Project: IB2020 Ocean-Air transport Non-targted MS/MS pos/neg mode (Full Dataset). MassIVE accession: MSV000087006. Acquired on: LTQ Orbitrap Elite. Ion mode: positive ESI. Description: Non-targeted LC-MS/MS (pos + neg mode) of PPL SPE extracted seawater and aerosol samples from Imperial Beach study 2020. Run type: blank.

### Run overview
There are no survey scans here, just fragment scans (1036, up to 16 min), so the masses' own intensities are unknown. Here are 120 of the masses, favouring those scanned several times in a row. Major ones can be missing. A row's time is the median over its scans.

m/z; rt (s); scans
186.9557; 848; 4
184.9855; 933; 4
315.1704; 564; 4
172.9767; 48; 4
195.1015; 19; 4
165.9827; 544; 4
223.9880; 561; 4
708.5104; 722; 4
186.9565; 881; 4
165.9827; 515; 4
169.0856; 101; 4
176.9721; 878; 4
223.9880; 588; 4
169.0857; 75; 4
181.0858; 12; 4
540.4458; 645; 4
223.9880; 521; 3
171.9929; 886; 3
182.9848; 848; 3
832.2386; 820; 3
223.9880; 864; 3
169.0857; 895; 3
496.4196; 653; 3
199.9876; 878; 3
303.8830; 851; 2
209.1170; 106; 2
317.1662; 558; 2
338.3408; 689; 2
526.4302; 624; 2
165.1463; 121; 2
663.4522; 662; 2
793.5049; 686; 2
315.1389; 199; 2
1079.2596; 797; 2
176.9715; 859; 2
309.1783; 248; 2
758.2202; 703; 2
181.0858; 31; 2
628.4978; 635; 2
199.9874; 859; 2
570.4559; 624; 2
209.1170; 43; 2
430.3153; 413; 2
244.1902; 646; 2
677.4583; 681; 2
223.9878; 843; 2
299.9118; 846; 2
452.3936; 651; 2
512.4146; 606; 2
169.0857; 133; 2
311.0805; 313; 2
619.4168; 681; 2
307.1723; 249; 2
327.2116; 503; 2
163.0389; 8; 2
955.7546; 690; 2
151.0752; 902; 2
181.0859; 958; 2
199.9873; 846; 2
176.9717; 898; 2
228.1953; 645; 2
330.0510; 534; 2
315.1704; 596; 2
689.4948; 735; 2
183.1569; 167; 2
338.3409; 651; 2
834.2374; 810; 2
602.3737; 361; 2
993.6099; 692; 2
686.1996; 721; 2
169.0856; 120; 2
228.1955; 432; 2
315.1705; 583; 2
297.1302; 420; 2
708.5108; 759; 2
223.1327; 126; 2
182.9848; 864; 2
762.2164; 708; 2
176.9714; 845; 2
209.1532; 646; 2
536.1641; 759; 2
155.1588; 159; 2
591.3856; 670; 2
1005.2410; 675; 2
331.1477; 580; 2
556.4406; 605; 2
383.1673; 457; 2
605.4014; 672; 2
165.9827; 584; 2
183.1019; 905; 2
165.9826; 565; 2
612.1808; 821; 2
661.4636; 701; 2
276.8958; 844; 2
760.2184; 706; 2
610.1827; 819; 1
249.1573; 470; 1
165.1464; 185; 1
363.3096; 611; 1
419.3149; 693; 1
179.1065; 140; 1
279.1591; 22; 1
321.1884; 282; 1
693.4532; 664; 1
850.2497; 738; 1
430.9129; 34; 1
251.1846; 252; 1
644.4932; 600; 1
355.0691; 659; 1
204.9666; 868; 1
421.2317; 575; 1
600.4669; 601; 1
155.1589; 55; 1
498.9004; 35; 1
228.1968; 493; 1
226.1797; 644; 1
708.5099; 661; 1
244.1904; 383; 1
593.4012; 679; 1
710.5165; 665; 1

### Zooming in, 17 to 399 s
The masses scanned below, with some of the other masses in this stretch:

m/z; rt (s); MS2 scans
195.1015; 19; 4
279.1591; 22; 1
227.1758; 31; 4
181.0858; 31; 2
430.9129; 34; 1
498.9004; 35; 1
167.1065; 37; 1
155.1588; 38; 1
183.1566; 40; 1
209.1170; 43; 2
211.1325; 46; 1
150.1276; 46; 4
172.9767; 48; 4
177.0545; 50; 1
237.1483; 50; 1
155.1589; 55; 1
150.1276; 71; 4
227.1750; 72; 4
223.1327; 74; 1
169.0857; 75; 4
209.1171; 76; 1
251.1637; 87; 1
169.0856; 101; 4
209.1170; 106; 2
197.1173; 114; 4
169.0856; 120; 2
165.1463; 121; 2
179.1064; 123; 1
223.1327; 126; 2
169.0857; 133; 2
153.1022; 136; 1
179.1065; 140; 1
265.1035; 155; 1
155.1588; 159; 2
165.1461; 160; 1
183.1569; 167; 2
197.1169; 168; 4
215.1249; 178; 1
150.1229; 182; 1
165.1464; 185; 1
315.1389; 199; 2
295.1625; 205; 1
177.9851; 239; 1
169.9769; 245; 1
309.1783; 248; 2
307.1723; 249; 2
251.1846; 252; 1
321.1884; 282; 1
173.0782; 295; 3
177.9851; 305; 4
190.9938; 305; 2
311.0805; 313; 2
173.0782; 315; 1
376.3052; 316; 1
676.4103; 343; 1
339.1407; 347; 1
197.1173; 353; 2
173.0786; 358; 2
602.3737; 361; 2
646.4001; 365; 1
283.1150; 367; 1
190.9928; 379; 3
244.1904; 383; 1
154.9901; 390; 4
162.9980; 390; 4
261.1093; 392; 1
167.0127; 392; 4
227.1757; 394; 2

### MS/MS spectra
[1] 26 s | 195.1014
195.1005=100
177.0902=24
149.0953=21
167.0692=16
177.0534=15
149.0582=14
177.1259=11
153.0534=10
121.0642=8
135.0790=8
C11H15O3+; most likely C11H14O3 as [M+H]+. No structure assigned.
Annotated peaks: 121.0642 = C8H9O+ | 135.0790 = C9H11O+ | 149.0582 = C9H9O2+ | 149.0953 = C10H13O+ | 153.0534 = C8H9O3+ | 167.0692 = C9H11O3+ | 177.0902 = C11H13O2+ | 195.1005 = C11H15O3+ precursor

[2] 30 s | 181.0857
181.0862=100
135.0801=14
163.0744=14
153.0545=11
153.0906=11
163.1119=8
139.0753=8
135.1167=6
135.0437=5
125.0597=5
C10H13O3+; most likely C10H12O3 as [M+H]+. No structure assigned.
Annotated peaks: 125.0597 = C7H9O2+ | 135.0437 = C8H7O2+ | 135.0801 = C9H11O+ | 139.0753 = C8H11O2+ | 153.0545 = C8H9O3+ | 153.0906 = C9H13O2+ | 163.0744 = C10H11O2+ | 181.0862 = C10H13O3+ precursor

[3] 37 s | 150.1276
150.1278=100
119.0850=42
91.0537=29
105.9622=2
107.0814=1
Ion formula C10H16N+; adduct and structure open.
Annotated peaks: 91.0537 = C7H7+ | 119.0850 = C9H11+ | 150.1278 = C10H16N+ precursor

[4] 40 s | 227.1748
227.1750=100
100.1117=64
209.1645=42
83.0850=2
Ion formula C12H23N2O2+; adduct and structure open.
Annotated peaks: 100.1117 = C6H14N+ | 209.1645 = C12H21N2O+ | 227.1750 = C12H23N2O2+ precursor

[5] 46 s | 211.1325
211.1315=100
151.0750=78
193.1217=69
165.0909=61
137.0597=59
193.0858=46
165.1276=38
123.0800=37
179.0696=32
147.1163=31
Level 4: C12H19O3+.
Annotated peaks: 123.0800 = C8H11O+ | 137.0597 = C8H9O2+ | 147.1163 = C11H15+ | 151.0750 = C9H11O2+ | 165.0909 = C10H13O2+ | 165.1276 = C11H17O+ | 193.1217 = C12H17O2+ | 211.1315 = C12H19O3+ precursor

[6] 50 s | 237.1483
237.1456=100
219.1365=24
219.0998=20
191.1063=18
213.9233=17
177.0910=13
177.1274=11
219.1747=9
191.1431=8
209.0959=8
Ion formula C14H21O3+; adduct and structure open.
Annotated peaks: 177.0910 = C11H13O2+ | 177.1274 = C12H17O+ | 191.1063 = C12H15O2+ | 191.1431 = C13H19O+ | 219.1365 = C14H19O2+ | 237.1456 = C14H21O3+ precursor

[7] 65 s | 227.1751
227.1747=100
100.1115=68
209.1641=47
Ion formula C12H23N2O2+; adduct and structure open.
Annotated peaks: 100.1115 = C6H14N+ | 209.1641 = C12H21N2O+ | 227.1747 = C12H23N2O2+ precursor

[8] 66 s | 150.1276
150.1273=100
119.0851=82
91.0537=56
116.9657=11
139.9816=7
Ion formula C10H16N+; adduct and structure open. Likely class: Benzene and substituted derivatives.
Annotated peaks: 91.0537 = C7H7+ | 119.0851 = C9H11+ | 150.1273 = C10H16N+ precursor

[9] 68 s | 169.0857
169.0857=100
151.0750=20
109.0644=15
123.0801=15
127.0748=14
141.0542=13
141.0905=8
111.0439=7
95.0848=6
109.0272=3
C9H13O3+; most likely C9H12O3 as [M+H]+. No structure assigned.
Possible structures for C9H12O3 [M+H]+ (probability): 13% 3-methyl-2-(3-oxobutyl)-2H-furan-5-one, CC(=O)CCC1OC(=O)C=C1C | 4% 3,5-dimethyl-5-(2-oxopropyl)furan-2-one, CC(=O)CC1(C)C=C(C)C(=O)O1 | 3% 8-oxaspiro[4.5]decane-7,9-dione, O=C1CC2(CCCC2)CC(=O)O1 | 80% other
Annotated peaks: 95.0848 = C7H11+ | 109.0272 = C6H5O2+ | 109.0644 = C7H9O+ | 111.0439 = C6H7O2+ | 123.0801 = C8H11O+ | 127.0748 = C7H11O2+ | 141.0542 = C7H9O3+ | 141.0905 = C8H13O2+ | 151.0750 = C9H11O2+ | 169.0857 = C9H13O3+ precursor

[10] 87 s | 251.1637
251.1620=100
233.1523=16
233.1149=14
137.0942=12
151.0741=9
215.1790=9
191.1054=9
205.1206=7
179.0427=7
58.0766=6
Ion formula C15H23O3+; adduct and structure open.
Possible structures for C15H22O3 [M+H]+ (probability): 6% 3R-hydroxycinnamolide, CC1(C)C(O)CCC2(C)C3COC(=O)C3=CCC12 | 4% 3Beta-Hydroxyconfertifolin, CC12CCC(O)C(C)(C)C1CCC1=C2COC1=O | 3% CC1(C)C(O)CCC2(C)C3C(=O)COC3=CCC12 (in silico) | 87% other
Annotated peaks: 151.0741 = C9H11O2+ | 191.1054 = C12H15O2+ | 205.1206 = C13H17O2+ | 233.1523 = C15H21O2+ | 251.1620 = C15H23O3+ precursor

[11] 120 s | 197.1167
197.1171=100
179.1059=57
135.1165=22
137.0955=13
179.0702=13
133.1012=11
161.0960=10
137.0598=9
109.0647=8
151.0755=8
Tentative: Loliolide (C11H16O3, [M+H]+), CC1(C)CC(O)CC2(C)OC(=O)C=C12, or a close isomer.
Annotated peaks: 109.0647 = C7H9O+ | 133.1012 = C10H13+ | 135.1165 = C10H15+ | 137.0598 = C8H9O2+ | 137.0955 = C9H13O+ | 151.0755 = C9H11O2+ | 161.0960 = C11H13O+ | 179.1059 = C11H15O2+ | 197.1171 = C11H17O3+ precursor

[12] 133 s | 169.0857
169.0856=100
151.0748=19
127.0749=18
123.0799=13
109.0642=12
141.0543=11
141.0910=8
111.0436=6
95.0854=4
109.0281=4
C9H13O3+; most likely C9H12O3 as [M+H]+. No structure assigned.
Possible structures for C9H12O3 [M+H]+ (probability): 13% 3-methyl-2-(3-oxobutyl)-2H-furan-5-one, CC(=O)CCC1OC(=O)C=C1C | 4% 3,5-dimethyl-5-(2-oxopropyl)furan-2-one, CC(=O)CC1(C)C=C(C)C(=O)O1 | 3% 8-oxaspiro[4.5]decane-7,9-dione, O=C1CC2(CCCC2)CC(=O)O1 | 80% other
Annotated peaks: 95.0854 = C7H11+ | 109.0281 = C6H5O2+ | 109.0642 = C7H9O+ | 111.0436 = C6H7O2+ | 123.0799 = C8H11O+ | 127.0749 = C7H11O2+ | 141.0543 = C7H9O3+ | 141.0910 = C8H13O2+ | 151.0748 = C9H11O2+ | 169.0856 = C9H13O3+ precursor

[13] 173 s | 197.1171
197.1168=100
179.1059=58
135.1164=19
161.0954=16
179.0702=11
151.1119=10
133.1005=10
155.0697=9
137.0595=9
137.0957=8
Formula C11H16O3, ion [M+H]+. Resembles Loliolide (C1(O)CC(C)(C)C2=CC(=O)OC2(C)C1) but not peak for peak; possibly an isomer.
Annotated peaks: 133.1005 = C10H13+ | 135.1164 = C10H15+ | 137.0595 = C8H9O2+ | 137.0957 = C9H13O+ | 151.1119 = C10H15O+ | 161.0954 = C11H13O+ | 179.1059 = C11H15O2+ | 197.1168 = C11H17O3+ precursor

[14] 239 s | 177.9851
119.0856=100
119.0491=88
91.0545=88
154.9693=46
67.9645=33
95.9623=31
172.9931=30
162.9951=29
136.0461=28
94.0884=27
No confident formula. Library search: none.

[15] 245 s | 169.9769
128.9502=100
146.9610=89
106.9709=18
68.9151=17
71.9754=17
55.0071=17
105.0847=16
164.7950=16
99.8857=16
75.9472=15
Reads as inorganic or metal-containing ion. This scan alone may not settle the call.

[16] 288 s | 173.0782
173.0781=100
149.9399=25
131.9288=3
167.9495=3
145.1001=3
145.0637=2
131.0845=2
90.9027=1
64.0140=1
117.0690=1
Tentative composition C6H14NaO4+.

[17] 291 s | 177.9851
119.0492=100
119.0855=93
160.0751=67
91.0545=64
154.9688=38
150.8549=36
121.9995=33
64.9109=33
Reads as inorganic or metal-containing ion. This scan alone may not settle the call.

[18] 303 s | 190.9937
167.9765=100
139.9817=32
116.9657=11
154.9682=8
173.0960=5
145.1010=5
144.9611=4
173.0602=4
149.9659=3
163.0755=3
Reads as inorganic or metal-containing ion.

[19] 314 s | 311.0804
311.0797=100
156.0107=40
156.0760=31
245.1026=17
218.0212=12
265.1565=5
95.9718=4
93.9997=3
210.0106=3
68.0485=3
Tentatively Sulfadimethoxine, COc1cc(NS(=O)(=O)c2ccc(N)cc2)nc(OC)n1 (C12H14N4O4S, [M+H]+).
Possible structures for C12H14N4O4S [M+H]+ (probability): 66% Sulfadimethoxine, COc1cc(NS(=O)(=O)c2ccc(N)cc2)nc(OC)n1 | 7% Sulfadoxine, COc1ncnc(NS(=O)(=O)c2ccc(N)cc2)c1OC | 6% sulphamoprine, COc1cc(OC)nc(NS(=O)(=O)c2ccc(N)cc2)n1 | 21% other
Annotated peaks: 68.0485 = C4H6N+ | 156.0107 = C6H6NO2S+ | 156.0760 = C6H10N3O2+ | 218.0212 = C6H8N3O4S+ | 245.1026 = C12H13N4O2+ | 311.0797 = C12H15N4O4S+ precursor

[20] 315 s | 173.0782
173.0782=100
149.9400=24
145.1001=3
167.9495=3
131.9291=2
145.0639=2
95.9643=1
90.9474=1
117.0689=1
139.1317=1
Tentative composition C6H14NaO4+.

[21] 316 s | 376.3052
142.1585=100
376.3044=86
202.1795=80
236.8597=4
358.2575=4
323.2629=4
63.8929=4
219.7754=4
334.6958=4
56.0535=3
By mass alone: 142.1585 C9H20N+. Formula candidates: C20H42NO5+ 0.71. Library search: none.

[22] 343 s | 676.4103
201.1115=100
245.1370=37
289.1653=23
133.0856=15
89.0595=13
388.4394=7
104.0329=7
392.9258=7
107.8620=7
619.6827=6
Ion formula C30H62NO15+; adduct and structure open.
Annotated peaks: 89.0595 = C4H9O2+ | 133.0856 = C6H13O3+ | 201.1115 = C10H17O4+ | 245.1370 = C12H21O5+

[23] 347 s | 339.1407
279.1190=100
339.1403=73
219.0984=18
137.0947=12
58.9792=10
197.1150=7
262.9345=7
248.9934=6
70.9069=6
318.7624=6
C15H24NaO7+; most likely C15H24O7 as [M+Na]+. No structure assigned.
Possible structures for C15H24O7 [M+Na]+ (probability): 12% CC(=O)OC1OC(C(C)C)C(C)C(OC(C)=O)C1OC(C)=O | 11% CC(=O)OC(C)C1OC(OC(C)=O)C(OC(C)=O)C(C)C1C | 8% (3,4-diacetyloxy-6-propan-2-yloxan-2-yl)methyl acetate, CC(=O)OCC1OC(C(C)C)CC(OC(C)=O)C1OC(C)=O | 8% CC(=O)OC1C(C)OC(C(C)C)C(OC(C)=O)C1OC(C)=O | 6% [(3R,4S,5S,6S)-4,5-diacetyloxy-6-butyloxan-3-yl] acetate, CCCCC1OCC(OC(C)=O)C(OC(C)=O)C1OC(C)=O | 55% other
Annotated peaks: 137.0947 = C9H13O+ | 219.0984 = C11H16NaO3+ | 279.1190 = C13H20NaO5+ | 339.1403 = C15H24NaO7+ precursor

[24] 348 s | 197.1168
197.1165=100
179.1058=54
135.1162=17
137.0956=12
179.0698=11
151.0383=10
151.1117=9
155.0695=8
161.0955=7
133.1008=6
Likely Loliolide, CC1(C)CC(O)CC2(C)OC(=O)C=C12 or a close isomer (C11H16O3, [M+H]+). Likely class: Benzofurans.
Possible structures for C11H16O3 [M+H]+ (probability): 41% Loliolide, CC1(C)CC(O)CC2(C)OC(=O)C=C12 | 59% other
Annotated peaks: 133.1008 = C10H13+ | 135.1162 = C10H15+ | 137.0956 = C9H13O+ | 151.1117 = C10H15O+ | 155.0695 = C8H11O3+ | 161.0955 = C11H13O+ | 179.1058 = C11H15O2+ | 197.1165 = C11H17O3+ precursor

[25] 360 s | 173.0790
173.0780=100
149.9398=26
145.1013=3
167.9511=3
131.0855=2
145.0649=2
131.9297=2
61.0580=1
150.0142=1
Tentative composition C6H14NaO4+.

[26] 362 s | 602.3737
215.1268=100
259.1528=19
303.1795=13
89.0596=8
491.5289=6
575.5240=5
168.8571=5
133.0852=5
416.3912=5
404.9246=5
C27H56NO13+; most likely C27H52O13 as [M+NH4]+. No structure assigned.
Possible structures for C27H52O13 [M+NH4]+ (probability): 48% C#CCOCCOCCOCCOCCOCCOCCOCCOCCOCCOCCOCCOCCO | 52% other
Annotated peaks: 89.0596 = C4H9O2+ | 133.0852 = C6H13O3+ | 215.1268 = C11H19O4+ | 259.1528 = C13H23O5+ | 303.1795 = C15H27O6+

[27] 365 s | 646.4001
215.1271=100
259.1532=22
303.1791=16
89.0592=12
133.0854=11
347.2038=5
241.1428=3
C29H60NO14+; most likely C29H56O14 as [M+NH4]+. No structure assigned.
Possible structures for C29H56O14 [M+NH4]+ (probability): 16% O=C(O)CCCCCCCC(=O)OCCOCCOCCOCCOCCOCCOCCOCCOCCOCCO (in silico) | 84% other
Annotated peaks: 89.0592 = C4H9O2+ | 133.0854 = C6H13O3+ | 215.1271 = C11H19O4+ | 259.1532 = C13H23O5+ | 303.1791 = C15H27O6+ | 347.2038 = C17H31O7+

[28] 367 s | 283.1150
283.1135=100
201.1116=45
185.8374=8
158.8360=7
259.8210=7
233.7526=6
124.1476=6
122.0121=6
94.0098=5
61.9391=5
Tentative composition C12H20NaO6+. This scan alone may not settle the call.
Possible structures for C12H20O6 [M+Na]+ (probability): 6% COC1(C)CC(OC(C)=O)OC(C)C1OC(C)=O | 4% 2,2-bis(acetyloxymethyl)butyl acetate, CCC(COC(C)=O)(COC(C)=O)COC(C)=O | 90% other
Annotated peaks: 201.1116 = C10H17O4+ | 283.1135 = C12H20NaO6+ precursor

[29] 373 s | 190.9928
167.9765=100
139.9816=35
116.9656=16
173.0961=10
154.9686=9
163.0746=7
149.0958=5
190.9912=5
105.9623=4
Reads as inorganic or metal-containing ion.

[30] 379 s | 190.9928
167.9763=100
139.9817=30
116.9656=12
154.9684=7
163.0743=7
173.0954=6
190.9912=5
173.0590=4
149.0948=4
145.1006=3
Reads as inorganic or metal-containing ion.

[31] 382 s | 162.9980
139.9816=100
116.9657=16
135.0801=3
Reads as inorganic or metal-containing ion.

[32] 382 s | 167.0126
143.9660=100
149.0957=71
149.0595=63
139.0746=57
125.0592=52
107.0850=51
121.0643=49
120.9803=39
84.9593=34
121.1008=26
Reads as inorganic or metal-containing ion. This scan alone may not settle the call.

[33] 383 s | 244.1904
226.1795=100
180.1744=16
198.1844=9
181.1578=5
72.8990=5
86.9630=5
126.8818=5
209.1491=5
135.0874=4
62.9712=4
C13H26NO3+; most likely C13H25NO3 as [M+H]+. No structure assigned.
Annotated peaks: 180.1744 = C12H22N+ | 181.1578 = C12H21O+ | 198.1844 = C12H24NO+ | 226.1795 = C13H24NO2+

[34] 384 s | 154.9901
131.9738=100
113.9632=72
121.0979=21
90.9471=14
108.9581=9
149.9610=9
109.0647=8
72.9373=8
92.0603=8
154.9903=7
Reads as inorganic or metal-containing ion.

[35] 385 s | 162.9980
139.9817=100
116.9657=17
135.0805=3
Reads as inorganic or metal-containing ion.

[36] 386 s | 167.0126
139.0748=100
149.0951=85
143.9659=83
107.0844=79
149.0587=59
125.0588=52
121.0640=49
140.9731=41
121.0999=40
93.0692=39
Reads as inorganic or metal-containing ion. This scan alone may not settle the call.

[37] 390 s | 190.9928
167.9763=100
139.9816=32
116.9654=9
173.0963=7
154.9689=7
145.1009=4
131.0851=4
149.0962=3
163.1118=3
Reads as inorganic or metal-containing ion.

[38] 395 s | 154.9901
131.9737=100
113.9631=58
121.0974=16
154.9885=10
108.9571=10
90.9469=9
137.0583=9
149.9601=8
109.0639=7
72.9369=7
Reads as inorganic or metal-containing ion.

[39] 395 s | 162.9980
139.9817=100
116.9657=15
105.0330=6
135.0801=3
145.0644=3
Reads as inorganic or metal-containing ion.

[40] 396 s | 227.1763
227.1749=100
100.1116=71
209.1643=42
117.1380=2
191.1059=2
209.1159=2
Tentatively 1,8-diazacyclotetradecane-2,7-dione, O=C1CCCCC(=O)NCCCCCCN1 (C12H22N2O2, [M+H]+).
Possible structures for C12H22N2O2 [M+H]+ (probability): 63% 1,8-diazacyclotetradecane-2,7-dione, O=C1CCCCC(=O)NCCCCCCN1 | 37% other
Annotated peaks: 100.1116 = C6H14N+ | 209.1643 = C12H21N2O+ | 227.1749 = C12H23N2O2+ precursor

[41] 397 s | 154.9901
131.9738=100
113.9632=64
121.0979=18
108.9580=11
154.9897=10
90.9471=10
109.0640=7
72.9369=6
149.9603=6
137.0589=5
Reads as inorganic or metal-containing ion.

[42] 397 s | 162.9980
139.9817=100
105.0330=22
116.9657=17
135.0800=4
Reads as inorganic or metal-containing ion.

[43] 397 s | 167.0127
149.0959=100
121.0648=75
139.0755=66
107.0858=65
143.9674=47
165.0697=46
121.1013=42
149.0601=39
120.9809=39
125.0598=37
Reads as inorganic or metal-containing ion. This scan alone may not settle the call.

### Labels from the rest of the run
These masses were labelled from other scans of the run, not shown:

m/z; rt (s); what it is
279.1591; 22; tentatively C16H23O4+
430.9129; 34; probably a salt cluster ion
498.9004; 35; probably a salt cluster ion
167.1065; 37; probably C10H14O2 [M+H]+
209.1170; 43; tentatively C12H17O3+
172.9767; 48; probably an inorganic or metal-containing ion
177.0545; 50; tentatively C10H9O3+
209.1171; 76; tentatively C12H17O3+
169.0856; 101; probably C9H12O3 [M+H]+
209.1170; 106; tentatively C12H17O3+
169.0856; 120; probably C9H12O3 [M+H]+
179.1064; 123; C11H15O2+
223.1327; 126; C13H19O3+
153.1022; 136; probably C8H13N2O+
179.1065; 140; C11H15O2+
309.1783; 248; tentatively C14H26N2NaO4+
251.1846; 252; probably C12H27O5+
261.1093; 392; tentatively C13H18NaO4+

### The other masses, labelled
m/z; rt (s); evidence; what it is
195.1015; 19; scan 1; probably C11H14O3 [M+H]+
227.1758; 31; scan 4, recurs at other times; C12H23N2O2+ (perhaps background, or a peak's tail)
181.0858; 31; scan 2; probably C10H12O3 [M+H]+
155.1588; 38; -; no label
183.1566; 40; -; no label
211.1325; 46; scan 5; C12H19O3+
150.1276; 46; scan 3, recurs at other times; C10H16N+ (perhaps background, or a peak's tail)
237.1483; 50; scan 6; C14H21O3+
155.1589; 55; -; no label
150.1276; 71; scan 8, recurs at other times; C10H16N+ (perhaps background, or a peak's tail)
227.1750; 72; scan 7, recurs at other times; C12H23N2O2+ (perhaps background, or a peak's tail)
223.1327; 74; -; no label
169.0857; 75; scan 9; probably C9H12O3 [M+H]+
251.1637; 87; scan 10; C15H23O3+
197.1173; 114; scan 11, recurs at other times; tentatively Loliolide or an isomer, C11H16O3 [M+H]+ (perhaps background, or a peak's tail)
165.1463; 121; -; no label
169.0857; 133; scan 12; probably C9H12O3 [M+H]+
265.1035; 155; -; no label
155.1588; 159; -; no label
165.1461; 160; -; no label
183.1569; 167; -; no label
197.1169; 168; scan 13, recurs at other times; tentatively Loliolide or an isomer, C11H16O3 [M+H]+ (perhaps background, or a peak's tail)
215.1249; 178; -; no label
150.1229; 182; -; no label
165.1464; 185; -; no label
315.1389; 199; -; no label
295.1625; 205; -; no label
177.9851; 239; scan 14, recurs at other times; no label (perhaps background, or a peak's tail)
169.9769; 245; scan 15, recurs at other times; probably an inorganic or metal-containing ion (perhaps background, or a peak's tail)
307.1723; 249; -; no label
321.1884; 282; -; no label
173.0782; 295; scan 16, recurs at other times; tentatively C6H14NaO4+ (perhaps background, or a peak's tail)
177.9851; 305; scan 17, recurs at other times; probably an inorganic or metal-containing ion (perhaps background, or a peak's tail)
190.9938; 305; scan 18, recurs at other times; probably an inorganic or metal-containing ion (perhaps background, or a peak's tail)
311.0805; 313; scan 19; tentatively Sulfadimethoxine, C12H14N4O4S [M+H]+, often an added standard
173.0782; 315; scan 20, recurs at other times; tentatively C6H14NaO4+ (perhaps background, or a peak's tail)
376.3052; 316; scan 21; no label
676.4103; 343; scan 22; C30H62NO15+
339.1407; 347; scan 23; probably C15H24O7 [M+Na]+
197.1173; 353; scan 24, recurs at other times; likely Loliolide or an isomer, C11H16O3 [M+H]+ (perhaps background, or a peak's tail)
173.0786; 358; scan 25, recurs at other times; tentatively C6H14NaO4+ (perhaps background, or a peak's tail)
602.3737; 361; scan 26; probably C27H52O13 [M+NH4]+
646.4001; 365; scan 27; probably C29H56O14 [M+NH4]+
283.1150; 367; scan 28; tentatively C12H20NaO6+
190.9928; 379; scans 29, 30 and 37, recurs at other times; probably an inorganic or metal-containing ion (perhaps background, or a peak's tail)
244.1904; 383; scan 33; probably C13H25NO3 [M+H]+
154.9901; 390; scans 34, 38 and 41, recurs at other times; probably an inorganic or metal-containing ion (perhaps background, or a peak's tail)
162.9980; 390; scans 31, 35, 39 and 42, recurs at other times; probably an inorganic or metal-containing ion (perhaps background, or a peak's tail)
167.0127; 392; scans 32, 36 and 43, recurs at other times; probably an inorganic or metal-containing ion (perhaps background, or a peak's tail)
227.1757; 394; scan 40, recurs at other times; tentatively 1,8-diazacyclotetradecane-2,7-dione, C12H22N2O2 [M+H]+, usually a lab contaminant (perhaps background, or a peak's tail)